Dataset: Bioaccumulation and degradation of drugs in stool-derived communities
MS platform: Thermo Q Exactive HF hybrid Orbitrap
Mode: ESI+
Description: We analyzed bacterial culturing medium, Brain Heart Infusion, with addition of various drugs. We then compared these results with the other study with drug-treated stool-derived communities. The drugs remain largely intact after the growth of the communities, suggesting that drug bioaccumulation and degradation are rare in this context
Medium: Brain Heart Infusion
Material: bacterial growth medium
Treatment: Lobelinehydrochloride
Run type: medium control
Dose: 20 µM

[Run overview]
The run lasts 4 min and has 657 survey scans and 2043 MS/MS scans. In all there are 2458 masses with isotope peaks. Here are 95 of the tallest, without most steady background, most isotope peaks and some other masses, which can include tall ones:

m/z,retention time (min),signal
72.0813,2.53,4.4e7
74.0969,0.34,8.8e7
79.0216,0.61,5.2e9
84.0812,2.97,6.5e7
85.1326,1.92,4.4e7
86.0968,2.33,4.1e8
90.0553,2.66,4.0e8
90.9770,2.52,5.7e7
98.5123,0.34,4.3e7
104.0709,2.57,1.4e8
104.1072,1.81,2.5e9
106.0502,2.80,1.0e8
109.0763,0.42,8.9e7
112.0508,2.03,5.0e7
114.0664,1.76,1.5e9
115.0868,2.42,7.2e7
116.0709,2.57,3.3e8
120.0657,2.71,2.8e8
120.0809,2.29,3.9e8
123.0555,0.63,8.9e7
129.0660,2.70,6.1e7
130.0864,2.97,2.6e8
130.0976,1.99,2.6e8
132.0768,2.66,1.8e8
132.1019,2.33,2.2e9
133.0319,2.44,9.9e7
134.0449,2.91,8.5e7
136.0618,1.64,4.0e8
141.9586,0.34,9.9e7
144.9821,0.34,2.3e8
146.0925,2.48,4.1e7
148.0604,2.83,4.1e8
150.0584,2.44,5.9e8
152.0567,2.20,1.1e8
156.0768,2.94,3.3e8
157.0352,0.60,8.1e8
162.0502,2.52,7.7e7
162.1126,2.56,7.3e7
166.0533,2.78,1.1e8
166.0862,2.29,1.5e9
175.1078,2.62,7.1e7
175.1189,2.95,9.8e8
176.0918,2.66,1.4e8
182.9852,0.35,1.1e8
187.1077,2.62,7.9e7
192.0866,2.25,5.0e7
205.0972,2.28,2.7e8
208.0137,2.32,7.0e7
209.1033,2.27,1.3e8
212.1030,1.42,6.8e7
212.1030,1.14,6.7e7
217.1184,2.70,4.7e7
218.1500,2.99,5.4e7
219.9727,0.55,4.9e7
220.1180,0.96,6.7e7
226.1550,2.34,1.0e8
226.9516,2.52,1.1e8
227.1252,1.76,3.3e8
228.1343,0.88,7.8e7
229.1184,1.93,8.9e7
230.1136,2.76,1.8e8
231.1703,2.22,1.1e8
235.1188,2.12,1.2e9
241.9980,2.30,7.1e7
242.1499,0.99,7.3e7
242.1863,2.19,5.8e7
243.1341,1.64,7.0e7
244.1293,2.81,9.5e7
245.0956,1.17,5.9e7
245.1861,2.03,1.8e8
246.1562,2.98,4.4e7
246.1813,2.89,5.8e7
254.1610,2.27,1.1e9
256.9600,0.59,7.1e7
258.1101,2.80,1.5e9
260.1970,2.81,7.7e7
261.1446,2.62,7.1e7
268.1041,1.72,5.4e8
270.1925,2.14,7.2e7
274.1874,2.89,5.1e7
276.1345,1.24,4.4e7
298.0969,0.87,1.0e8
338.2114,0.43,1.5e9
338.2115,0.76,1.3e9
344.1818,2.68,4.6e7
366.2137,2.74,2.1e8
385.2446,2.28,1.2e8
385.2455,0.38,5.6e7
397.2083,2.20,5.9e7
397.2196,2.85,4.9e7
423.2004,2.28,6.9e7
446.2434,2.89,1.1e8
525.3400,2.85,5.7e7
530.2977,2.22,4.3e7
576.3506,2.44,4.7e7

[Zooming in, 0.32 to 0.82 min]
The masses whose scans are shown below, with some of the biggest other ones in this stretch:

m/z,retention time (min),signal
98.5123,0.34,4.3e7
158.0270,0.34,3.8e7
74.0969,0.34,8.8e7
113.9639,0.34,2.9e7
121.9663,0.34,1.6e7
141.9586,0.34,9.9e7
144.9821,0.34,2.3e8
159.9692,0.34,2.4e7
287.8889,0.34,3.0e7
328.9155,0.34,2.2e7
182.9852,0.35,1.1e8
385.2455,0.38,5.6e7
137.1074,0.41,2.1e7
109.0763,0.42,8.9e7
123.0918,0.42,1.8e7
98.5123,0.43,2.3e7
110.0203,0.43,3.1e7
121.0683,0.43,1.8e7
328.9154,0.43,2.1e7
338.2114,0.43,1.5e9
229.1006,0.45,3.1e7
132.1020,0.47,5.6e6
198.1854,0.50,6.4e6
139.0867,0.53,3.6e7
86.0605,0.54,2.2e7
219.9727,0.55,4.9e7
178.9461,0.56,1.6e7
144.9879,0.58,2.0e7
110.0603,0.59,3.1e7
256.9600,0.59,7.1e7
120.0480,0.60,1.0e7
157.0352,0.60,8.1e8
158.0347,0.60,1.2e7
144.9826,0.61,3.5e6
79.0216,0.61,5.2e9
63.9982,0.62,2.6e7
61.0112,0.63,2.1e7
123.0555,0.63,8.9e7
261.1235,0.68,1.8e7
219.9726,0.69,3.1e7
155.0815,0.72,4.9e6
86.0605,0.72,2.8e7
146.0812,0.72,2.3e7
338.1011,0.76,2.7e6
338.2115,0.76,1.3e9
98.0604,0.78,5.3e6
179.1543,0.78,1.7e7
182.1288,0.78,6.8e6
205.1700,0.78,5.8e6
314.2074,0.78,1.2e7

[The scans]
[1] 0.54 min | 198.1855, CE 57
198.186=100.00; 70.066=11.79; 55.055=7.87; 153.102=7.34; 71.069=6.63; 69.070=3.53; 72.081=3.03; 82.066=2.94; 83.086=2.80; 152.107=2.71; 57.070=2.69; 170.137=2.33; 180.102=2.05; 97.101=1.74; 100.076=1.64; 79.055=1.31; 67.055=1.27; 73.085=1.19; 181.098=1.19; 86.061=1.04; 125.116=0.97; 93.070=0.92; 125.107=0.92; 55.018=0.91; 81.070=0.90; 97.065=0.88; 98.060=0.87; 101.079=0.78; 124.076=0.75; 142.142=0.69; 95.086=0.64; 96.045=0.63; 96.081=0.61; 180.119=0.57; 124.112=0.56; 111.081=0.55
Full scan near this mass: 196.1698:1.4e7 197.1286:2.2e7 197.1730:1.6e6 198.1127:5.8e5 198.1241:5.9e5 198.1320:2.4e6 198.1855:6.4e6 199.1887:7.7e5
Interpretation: [M+H]+ of C12H23NO; best candidate, uncertain: Azacyclotridecan-2-one, O=C1CCCCCCCCCCCN1.
Peak assignments:
  198.186: C12H24NO+ precursor
  124.112: C8H14N+
  111.081: C7H11O+
  100.076: C5H10NO+
  98.060: C5H8NO+
  97.101: C7H13+
  97.065: C6H9O+
  96.081: C6H10N+
  95.086: C7H11+
  93.070: C7H9+
  86.061: C4H8NO+
  83.086: C6H11+
  82.066: C5H8N+
  81.070: C6H9+
  79.055: C6H7+
  72.081: C4H10N+
  70.066: C4H8N+
  69.070: C5H9+
  67.055: C5H7+
  57.070: C4H9+
  55.055: C4H7+
  55.018: C3H3O+
Chance of each structure:
  Azacyclotridecan-2-one, O=C1CCCCCCCCCCCN1 as [M+H]+ (60%)
  5-aminododecanoic acid, CCCCCCCC(N)CCCC(=O)O as [M+H-H2O]+ (3%)
  something else (37%)

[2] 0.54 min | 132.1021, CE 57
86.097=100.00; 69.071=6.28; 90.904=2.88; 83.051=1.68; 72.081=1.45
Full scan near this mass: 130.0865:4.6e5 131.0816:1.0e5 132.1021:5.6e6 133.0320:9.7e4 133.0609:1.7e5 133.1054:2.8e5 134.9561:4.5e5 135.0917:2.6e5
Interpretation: C6H14NO2+; most likely C6H13NO2 as [M+H]+. No structure assigned.
Peak assignments:
  86.097: C5H12N+
  69.071: C5H9+

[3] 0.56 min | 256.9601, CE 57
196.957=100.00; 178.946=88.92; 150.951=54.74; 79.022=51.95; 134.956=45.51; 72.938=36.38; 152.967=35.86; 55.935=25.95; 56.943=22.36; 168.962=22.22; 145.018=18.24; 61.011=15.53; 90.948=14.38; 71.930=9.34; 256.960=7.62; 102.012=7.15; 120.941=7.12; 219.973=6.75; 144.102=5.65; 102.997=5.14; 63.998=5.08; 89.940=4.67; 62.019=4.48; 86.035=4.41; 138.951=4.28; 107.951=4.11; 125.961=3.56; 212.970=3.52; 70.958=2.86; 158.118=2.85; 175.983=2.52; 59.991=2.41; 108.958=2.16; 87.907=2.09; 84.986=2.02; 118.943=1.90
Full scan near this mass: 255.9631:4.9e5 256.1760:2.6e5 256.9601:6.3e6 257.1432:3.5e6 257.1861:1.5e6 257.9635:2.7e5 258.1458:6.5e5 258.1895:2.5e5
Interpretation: Likely inorganic or metal-containing ion.

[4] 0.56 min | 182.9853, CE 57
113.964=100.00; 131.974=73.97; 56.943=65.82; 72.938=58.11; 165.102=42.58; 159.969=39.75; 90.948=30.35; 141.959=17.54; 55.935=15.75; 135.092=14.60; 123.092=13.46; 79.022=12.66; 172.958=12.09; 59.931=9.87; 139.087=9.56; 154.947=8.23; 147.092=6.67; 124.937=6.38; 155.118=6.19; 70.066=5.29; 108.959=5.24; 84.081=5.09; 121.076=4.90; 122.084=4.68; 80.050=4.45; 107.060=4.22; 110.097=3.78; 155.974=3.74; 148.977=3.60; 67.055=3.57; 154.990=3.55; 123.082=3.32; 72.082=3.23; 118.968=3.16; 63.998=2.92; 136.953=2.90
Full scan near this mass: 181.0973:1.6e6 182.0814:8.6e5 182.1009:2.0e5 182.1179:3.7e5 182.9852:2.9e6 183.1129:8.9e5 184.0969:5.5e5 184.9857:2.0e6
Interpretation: Likely inorganic or metal-containing ion.

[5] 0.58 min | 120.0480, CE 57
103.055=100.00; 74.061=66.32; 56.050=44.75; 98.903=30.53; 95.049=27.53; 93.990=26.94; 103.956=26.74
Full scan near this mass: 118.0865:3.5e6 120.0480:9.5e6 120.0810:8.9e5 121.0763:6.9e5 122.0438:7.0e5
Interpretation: Tentative composition C4H10NOS+. This ion alone may not settle the call.

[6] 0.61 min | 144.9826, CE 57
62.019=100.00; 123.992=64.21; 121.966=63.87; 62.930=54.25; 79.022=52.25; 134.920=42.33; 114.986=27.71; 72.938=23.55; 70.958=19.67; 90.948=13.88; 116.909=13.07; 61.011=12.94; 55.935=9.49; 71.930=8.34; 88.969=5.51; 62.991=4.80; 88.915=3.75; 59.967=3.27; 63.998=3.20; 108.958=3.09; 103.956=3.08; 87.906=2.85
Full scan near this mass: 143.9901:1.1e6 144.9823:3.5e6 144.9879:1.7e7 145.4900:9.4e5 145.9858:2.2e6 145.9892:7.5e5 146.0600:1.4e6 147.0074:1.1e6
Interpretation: Likely inorganic or metal-containing ion. This scan alone may not settle the call. The spectrum may be mixed.

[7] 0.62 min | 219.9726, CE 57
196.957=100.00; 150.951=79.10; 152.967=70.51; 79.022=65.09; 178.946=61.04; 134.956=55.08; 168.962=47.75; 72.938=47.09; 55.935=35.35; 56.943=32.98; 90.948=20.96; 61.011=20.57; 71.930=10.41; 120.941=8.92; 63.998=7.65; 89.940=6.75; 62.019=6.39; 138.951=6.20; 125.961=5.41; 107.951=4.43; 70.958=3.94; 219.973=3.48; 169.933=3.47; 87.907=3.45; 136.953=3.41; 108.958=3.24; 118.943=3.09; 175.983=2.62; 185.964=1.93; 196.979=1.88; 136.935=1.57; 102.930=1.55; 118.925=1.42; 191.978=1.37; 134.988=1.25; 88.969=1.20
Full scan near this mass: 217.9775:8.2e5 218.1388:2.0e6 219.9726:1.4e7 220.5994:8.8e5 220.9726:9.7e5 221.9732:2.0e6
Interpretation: Likely inorganic or metal-containing ion.

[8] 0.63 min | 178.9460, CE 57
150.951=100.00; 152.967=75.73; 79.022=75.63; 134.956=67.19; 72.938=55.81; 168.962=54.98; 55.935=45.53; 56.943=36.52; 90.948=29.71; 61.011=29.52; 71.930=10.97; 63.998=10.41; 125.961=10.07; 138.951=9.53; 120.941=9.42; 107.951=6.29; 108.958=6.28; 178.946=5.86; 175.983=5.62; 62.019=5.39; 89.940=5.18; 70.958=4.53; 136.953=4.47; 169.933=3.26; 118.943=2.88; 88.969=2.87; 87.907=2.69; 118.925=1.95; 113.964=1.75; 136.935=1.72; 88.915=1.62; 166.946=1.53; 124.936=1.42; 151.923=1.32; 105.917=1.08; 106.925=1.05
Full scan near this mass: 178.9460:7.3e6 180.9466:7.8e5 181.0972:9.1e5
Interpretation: Likely inorganic or metal-containing ion.

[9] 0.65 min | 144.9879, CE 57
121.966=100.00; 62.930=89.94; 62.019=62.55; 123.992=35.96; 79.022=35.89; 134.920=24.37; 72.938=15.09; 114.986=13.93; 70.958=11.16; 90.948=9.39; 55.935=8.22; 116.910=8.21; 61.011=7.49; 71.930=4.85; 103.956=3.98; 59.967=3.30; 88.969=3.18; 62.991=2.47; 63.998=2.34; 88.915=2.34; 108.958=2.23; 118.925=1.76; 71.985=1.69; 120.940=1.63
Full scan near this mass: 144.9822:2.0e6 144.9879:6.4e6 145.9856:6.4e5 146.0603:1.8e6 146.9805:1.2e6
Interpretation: Likely inorganic or metal-containing ion.

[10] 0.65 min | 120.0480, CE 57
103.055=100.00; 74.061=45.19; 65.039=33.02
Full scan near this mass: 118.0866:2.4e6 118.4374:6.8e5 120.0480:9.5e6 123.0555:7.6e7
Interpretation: Tentative composition C4H10NOS+. This ion alone may not settle the call.

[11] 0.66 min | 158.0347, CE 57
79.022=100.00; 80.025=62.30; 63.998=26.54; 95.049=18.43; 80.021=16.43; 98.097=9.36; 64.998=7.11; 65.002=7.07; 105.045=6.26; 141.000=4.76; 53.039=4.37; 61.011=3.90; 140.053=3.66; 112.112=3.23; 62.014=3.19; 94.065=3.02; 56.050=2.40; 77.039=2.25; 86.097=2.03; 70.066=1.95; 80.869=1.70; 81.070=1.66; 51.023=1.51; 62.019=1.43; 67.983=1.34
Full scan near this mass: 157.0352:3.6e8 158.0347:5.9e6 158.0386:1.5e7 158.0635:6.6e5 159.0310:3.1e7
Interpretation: By mass alone: 95.049 C6H7O+, 80.025 C3H2N3+. The spectrum may be mixed.

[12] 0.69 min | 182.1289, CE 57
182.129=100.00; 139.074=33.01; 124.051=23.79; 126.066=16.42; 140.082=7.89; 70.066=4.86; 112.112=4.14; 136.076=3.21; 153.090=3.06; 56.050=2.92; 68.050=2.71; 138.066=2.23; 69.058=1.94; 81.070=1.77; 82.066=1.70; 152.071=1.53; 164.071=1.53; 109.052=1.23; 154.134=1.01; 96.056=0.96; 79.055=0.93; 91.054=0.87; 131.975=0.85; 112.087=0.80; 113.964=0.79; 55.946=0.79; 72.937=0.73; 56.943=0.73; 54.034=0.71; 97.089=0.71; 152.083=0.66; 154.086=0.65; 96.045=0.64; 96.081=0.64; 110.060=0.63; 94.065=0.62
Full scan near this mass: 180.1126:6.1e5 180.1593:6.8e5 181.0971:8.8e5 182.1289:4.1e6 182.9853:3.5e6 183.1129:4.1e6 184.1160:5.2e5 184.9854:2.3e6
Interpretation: C9H16N3O+; most likely C9H15N3O as [M+H]+. No structure assigned.
Peak assignments:
  182.129: C9H16N3O+ precursor
  140.082: C6H10N3O+
  139.074: C6H9N3O+•
  138.066: C6H8N3O+
  136.076: C8H10NO+
  126.066: C5H8N3O+
  124.051: C5H6N3O+
  112.112: C7H14N+
  82.066: C5H8N+
  81.070: C6H9+
  70.066: C4H8N+
  68.050: C4H6N+
  56.050: C3H6N+

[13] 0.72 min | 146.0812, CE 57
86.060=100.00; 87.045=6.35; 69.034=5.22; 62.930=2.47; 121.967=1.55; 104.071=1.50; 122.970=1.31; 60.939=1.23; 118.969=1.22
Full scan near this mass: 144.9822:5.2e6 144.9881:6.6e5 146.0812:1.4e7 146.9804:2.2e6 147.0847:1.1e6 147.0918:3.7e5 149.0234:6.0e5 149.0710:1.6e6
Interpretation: [M+H]+ of C6H11NO3, probably 4-acetamidobutanoate, CC(=O)NCCCC(=O)O.
Peak assignments:
  87.045: C4H7O2+ (*CCCC(=O)O)
  86.060: C4H8NO+ (*CCNC(C)=O)
  69.034: C4H5O+
Chance of each structure for C6H11NO3 [M+H]+:
  4-acetamidobutanoate, CC(=O)NCCCC(=O)O (76%)
  something else (24%)

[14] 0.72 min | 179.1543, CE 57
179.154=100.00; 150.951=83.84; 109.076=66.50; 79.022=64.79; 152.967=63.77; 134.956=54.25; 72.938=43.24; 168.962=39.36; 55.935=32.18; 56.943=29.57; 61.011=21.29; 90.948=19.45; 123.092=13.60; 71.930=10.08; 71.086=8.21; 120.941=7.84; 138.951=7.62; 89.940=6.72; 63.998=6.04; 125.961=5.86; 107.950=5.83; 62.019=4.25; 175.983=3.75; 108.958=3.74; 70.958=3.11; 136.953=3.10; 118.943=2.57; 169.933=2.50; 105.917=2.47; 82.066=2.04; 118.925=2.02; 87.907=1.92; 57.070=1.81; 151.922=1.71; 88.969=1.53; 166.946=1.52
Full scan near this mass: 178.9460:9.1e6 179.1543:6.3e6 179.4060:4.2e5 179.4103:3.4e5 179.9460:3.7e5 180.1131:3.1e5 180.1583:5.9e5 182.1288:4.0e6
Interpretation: Tentative composition C11H19N2+. Much of the strong signal is not assigned to this ion. The spectrum may be mixed.

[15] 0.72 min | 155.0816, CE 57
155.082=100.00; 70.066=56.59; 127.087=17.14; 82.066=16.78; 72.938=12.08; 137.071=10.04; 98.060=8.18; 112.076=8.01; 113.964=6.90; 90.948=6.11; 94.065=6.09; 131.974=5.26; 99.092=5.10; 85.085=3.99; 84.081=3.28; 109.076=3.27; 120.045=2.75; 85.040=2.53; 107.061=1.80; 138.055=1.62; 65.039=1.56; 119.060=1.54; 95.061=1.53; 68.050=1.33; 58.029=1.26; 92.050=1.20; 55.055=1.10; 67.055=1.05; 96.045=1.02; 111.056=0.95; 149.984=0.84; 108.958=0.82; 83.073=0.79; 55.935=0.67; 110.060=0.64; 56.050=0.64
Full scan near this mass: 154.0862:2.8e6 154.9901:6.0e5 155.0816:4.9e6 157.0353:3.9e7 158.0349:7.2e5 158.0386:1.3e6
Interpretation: Likely Cyclo-prolylglycine, O=C1NCC(=O)N2CCCC12 or a close isomer (C7H10N2O2, [M+H]+).
Peak assignments:
  155.082: C7H11N2O2+ precursor
  137.071: C7H9N2O+
  127.087: C6H11N2O+
  120.045: C7H6NO+
  112.076: C6H10NO+
  109.076: C6H9N2+
  99.092: C5H11N2+
  98.060: C5H8NO+
  94.065: C6H8N+
  85.040: C3H5N2O+
  84.081: C5H10N+
  82.066: C5H8N+
  70.066: C4H8N+

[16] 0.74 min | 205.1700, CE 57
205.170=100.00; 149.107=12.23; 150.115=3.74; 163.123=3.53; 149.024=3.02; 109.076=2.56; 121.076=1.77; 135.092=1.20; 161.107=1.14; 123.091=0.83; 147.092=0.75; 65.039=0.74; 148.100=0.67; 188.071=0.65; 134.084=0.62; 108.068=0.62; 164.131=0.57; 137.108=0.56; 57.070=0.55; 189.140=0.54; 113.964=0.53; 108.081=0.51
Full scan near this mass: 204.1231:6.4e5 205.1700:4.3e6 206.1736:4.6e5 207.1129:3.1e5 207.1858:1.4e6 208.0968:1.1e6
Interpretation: C13H21N2+; most likely C13H20N2 as [M+H]+. No structure assigned.
Peak assignments:
  205.170: C13H21N2+ precursor
  189.140: C12H17N2+
  163.123: C10H15N2+
  161.107: C10H13N2+
  150.115: C9H14N2+•
  149.107: C9H13N2+
  147.092: C9H11N2+
  137.108: C8H13N2+
  135.092: C8H11N2+
  123.091: C7H11N2+
  121.076: C7H9N2+
  109.076: C6H9N2+
  108.081: C7H10N+
  65.039: C5H5+
  57.070: C4H9+

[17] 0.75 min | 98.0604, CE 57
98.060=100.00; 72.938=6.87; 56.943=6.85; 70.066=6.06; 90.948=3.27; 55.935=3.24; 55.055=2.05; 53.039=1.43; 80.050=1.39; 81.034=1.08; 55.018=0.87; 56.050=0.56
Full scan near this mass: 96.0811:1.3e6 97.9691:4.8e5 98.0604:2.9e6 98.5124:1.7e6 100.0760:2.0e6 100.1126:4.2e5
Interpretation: Ion formula C5H8NO+; adduct and structure open. Possibly formed in the source.

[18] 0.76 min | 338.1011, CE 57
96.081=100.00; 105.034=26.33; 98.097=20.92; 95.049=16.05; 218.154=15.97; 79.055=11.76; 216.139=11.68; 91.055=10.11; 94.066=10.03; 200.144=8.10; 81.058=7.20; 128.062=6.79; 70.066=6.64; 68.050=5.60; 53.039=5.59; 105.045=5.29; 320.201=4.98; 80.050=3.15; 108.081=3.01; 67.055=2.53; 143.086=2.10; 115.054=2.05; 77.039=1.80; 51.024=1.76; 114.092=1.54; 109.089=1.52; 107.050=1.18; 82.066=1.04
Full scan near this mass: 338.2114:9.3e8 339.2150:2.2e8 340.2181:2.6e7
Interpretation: By mass alone: 105.045 C6H5N2+, 98.097 C6H12N+, 96.081 C6H10N+, 95.049 C6H7O+, 94.066 C6H8N+, 91.055 C7H7+, 79.055 C6H7+, 70.066 C4H8N+, 68.050 C4H6N+, 53.039 C4H5+. The spectrum may be mixed.

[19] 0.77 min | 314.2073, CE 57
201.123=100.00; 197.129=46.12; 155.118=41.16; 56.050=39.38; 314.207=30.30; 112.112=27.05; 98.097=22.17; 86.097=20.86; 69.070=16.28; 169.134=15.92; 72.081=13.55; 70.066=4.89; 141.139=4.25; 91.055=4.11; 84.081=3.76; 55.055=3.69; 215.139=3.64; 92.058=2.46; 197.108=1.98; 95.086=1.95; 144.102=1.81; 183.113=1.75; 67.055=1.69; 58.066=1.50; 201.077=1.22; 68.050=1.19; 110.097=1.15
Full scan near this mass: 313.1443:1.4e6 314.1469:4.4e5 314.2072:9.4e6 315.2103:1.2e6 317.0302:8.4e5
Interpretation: C15H28N3O4+; most likely C15H27N3O4 as [M+H]+. No structure assigned. Class: Carboxylic acids and derivatives.
Peak assignments:
  314.207: C15H28N3O4+ precursor
  201.123: C9H17N2O3+
  197.129: C10H17N2O2+
  169.134: C9H17N2O+
  155.118: C8H15N2O+
  141.139: C8H17N2+
  112.112: C7H14N+
  98.097: C6H12N+
  91.055: C7H7+
  86.097: C5H12N+
  72.081: C4H10N+
  70.066: C4H8N+
  69.070: C5H9+
  56.050: C3H6N+

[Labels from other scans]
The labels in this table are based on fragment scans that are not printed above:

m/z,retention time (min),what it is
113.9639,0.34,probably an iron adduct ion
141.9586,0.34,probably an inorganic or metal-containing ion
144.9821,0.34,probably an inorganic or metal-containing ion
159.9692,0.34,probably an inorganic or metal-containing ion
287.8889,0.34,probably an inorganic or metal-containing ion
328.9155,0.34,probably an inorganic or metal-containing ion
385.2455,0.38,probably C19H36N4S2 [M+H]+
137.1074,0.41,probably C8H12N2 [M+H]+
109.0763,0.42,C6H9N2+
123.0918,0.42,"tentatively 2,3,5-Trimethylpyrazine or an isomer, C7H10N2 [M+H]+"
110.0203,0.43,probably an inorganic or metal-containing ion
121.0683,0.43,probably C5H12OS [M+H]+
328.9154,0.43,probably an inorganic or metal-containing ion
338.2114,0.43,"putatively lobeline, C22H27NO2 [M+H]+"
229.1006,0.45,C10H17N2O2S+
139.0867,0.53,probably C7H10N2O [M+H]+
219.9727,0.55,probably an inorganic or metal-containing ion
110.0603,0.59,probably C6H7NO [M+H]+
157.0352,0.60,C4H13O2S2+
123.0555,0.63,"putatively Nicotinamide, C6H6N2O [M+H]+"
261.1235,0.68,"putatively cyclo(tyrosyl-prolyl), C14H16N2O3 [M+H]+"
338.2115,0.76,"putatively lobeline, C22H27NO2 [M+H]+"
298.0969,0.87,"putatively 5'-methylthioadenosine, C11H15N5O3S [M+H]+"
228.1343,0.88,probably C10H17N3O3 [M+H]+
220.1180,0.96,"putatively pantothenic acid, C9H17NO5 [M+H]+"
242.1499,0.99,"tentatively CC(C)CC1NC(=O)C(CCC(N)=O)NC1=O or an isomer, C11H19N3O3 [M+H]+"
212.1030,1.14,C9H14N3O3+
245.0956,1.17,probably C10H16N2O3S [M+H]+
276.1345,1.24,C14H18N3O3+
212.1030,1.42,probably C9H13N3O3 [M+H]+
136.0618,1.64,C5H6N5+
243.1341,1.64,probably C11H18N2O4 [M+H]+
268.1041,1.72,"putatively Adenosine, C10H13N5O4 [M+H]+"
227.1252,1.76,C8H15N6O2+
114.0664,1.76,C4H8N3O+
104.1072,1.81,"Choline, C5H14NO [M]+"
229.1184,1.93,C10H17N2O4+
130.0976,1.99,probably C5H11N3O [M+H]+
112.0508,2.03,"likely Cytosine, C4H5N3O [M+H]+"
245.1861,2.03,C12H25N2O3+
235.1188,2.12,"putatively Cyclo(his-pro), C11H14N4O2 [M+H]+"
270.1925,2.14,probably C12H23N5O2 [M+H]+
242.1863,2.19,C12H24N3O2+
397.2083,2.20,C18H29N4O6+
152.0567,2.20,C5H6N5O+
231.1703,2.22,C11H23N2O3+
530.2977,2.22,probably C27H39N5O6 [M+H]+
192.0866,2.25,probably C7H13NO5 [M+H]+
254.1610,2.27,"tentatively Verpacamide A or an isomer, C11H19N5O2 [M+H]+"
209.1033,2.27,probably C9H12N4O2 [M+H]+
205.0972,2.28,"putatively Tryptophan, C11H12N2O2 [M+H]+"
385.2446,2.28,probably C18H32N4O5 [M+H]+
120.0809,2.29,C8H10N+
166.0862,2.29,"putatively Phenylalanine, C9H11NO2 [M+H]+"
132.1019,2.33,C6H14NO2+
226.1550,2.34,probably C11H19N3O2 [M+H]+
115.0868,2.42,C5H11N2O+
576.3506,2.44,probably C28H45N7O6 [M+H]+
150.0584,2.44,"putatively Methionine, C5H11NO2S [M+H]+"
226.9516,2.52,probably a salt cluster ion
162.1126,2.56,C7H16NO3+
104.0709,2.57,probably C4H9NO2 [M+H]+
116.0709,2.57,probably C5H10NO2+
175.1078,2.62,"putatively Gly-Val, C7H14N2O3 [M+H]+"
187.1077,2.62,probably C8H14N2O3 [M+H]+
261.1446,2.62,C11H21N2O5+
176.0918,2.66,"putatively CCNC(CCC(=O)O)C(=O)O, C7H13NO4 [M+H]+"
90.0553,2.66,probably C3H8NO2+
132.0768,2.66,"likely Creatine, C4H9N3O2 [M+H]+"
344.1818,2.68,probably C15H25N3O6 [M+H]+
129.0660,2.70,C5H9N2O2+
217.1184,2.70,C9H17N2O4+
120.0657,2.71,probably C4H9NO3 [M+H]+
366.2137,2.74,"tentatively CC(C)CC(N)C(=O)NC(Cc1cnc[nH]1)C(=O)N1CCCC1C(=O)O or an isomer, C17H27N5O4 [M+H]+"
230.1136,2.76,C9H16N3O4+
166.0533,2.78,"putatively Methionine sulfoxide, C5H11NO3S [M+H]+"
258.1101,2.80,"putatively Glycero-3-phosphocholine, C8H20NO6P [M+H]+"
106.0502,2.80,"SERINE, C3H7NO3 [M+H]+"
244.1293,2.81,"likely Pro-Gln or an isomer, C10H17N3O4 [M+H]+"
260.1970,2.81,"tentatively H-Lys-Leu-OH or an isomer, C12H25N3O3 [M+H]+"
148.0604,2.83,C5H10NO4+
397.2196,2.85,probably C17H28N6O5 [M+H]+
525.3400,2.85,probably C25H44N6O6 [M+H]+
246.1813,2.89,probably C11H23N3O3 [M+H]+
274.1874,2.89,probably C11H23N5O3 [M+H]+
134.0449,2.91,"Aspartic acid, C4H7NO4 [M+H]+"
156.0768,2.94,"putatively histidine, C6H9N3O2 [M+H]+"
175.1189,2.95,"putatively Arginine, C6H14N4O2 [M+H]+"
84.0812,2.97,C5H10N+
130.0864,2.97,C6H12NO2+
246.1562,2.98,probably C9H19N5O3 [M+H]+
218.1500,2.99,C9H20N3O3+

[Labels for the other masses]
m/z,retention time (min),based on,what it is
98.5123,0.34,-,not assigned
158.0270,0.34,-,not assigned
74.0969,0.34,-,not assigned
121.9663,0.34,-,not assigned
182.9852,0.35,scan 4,probably an inorganic or metal-containing ion
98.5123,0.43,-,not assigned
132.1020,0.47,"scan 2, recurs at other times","probably C6H13NO2 [M+H]+ (perhaps background, or a peak's tail)"
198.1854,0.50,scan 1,"tentatively Azacyclotridecan-2-one, C12H23NO [M+H]+, usually a lab contaminant"
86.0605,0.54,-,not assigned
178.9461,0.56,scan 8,probably an inorganic or metal-containing ion
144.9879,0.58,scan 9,probably an inorganic or metal-containing ion
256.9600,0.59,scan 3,probably an inorganic or metal-containing ion
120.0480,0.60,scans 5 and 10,tentatively C4H10NOS+
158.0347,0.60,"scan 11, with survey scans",probably an isotope peak of 157.0352
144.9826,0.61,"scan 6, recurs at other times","probably an inorganic or metal-containing ion (perhaps background, or a peak's tail)"
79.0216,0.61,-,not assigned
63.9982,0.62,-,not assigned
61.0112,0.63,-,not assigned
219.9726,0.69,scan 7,probably an inorganic or metal-containing ion
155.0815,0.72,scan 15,"likely Cyclo-prolylglycine or an isomer, C7H10N2O2 [M+H]+"
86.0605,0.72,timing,probably an in-source fragment of the molecule that gives 146.0812 (likely 4-acetamidobutanoate)
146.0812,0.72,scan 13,"likely 4-acetamidobutanoate, C6H11NO3 [M+H]+"
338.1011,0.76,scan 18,not assigned
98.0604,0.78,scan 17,probably C5H8NO+
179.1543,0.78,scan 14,tentatively C11H19N2+ (the spectrum may be mixed)
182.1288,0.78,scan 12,probably C9H15N3O [M+H]+
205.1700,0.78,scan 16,probably C13H20N2 [M+H]+
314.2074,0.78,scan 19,probably C15H27N3O4 [M+H]+
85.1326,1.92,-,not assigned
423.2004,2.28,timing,probably [M+K]+ of the molecule that gives 385.2446 (C18H32N4O5)
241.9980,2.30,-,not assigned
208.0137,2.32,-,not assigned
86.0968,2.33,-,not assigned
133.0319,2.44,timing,probably [M+H-NH3]+ of the molecule that gives 150.0584 (putatively Methionine)
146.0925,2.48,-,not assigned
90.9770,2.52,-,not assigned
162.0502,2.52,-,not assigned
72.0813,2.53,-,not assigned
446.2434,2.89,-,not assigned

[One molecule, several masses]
- At 0.72 min, 2 masses probably come from one molecule, likely 4-acetamidobutanoate (C6H11NO3): 146.0812 [M+H]+ and 86.0605 fragment.
- At 2.28 min, 2 masses probably come from one molecule, C18H32N4O5: 385.2446 [M+H]+ and 423.2004 [M+K]+.
- At 2.44 min, 2 masses probably come from one molecule, putatively Methionine (C5H11NO2S): 150.0584 [M+H]+ and 133.0319 [M+H-NH3]+.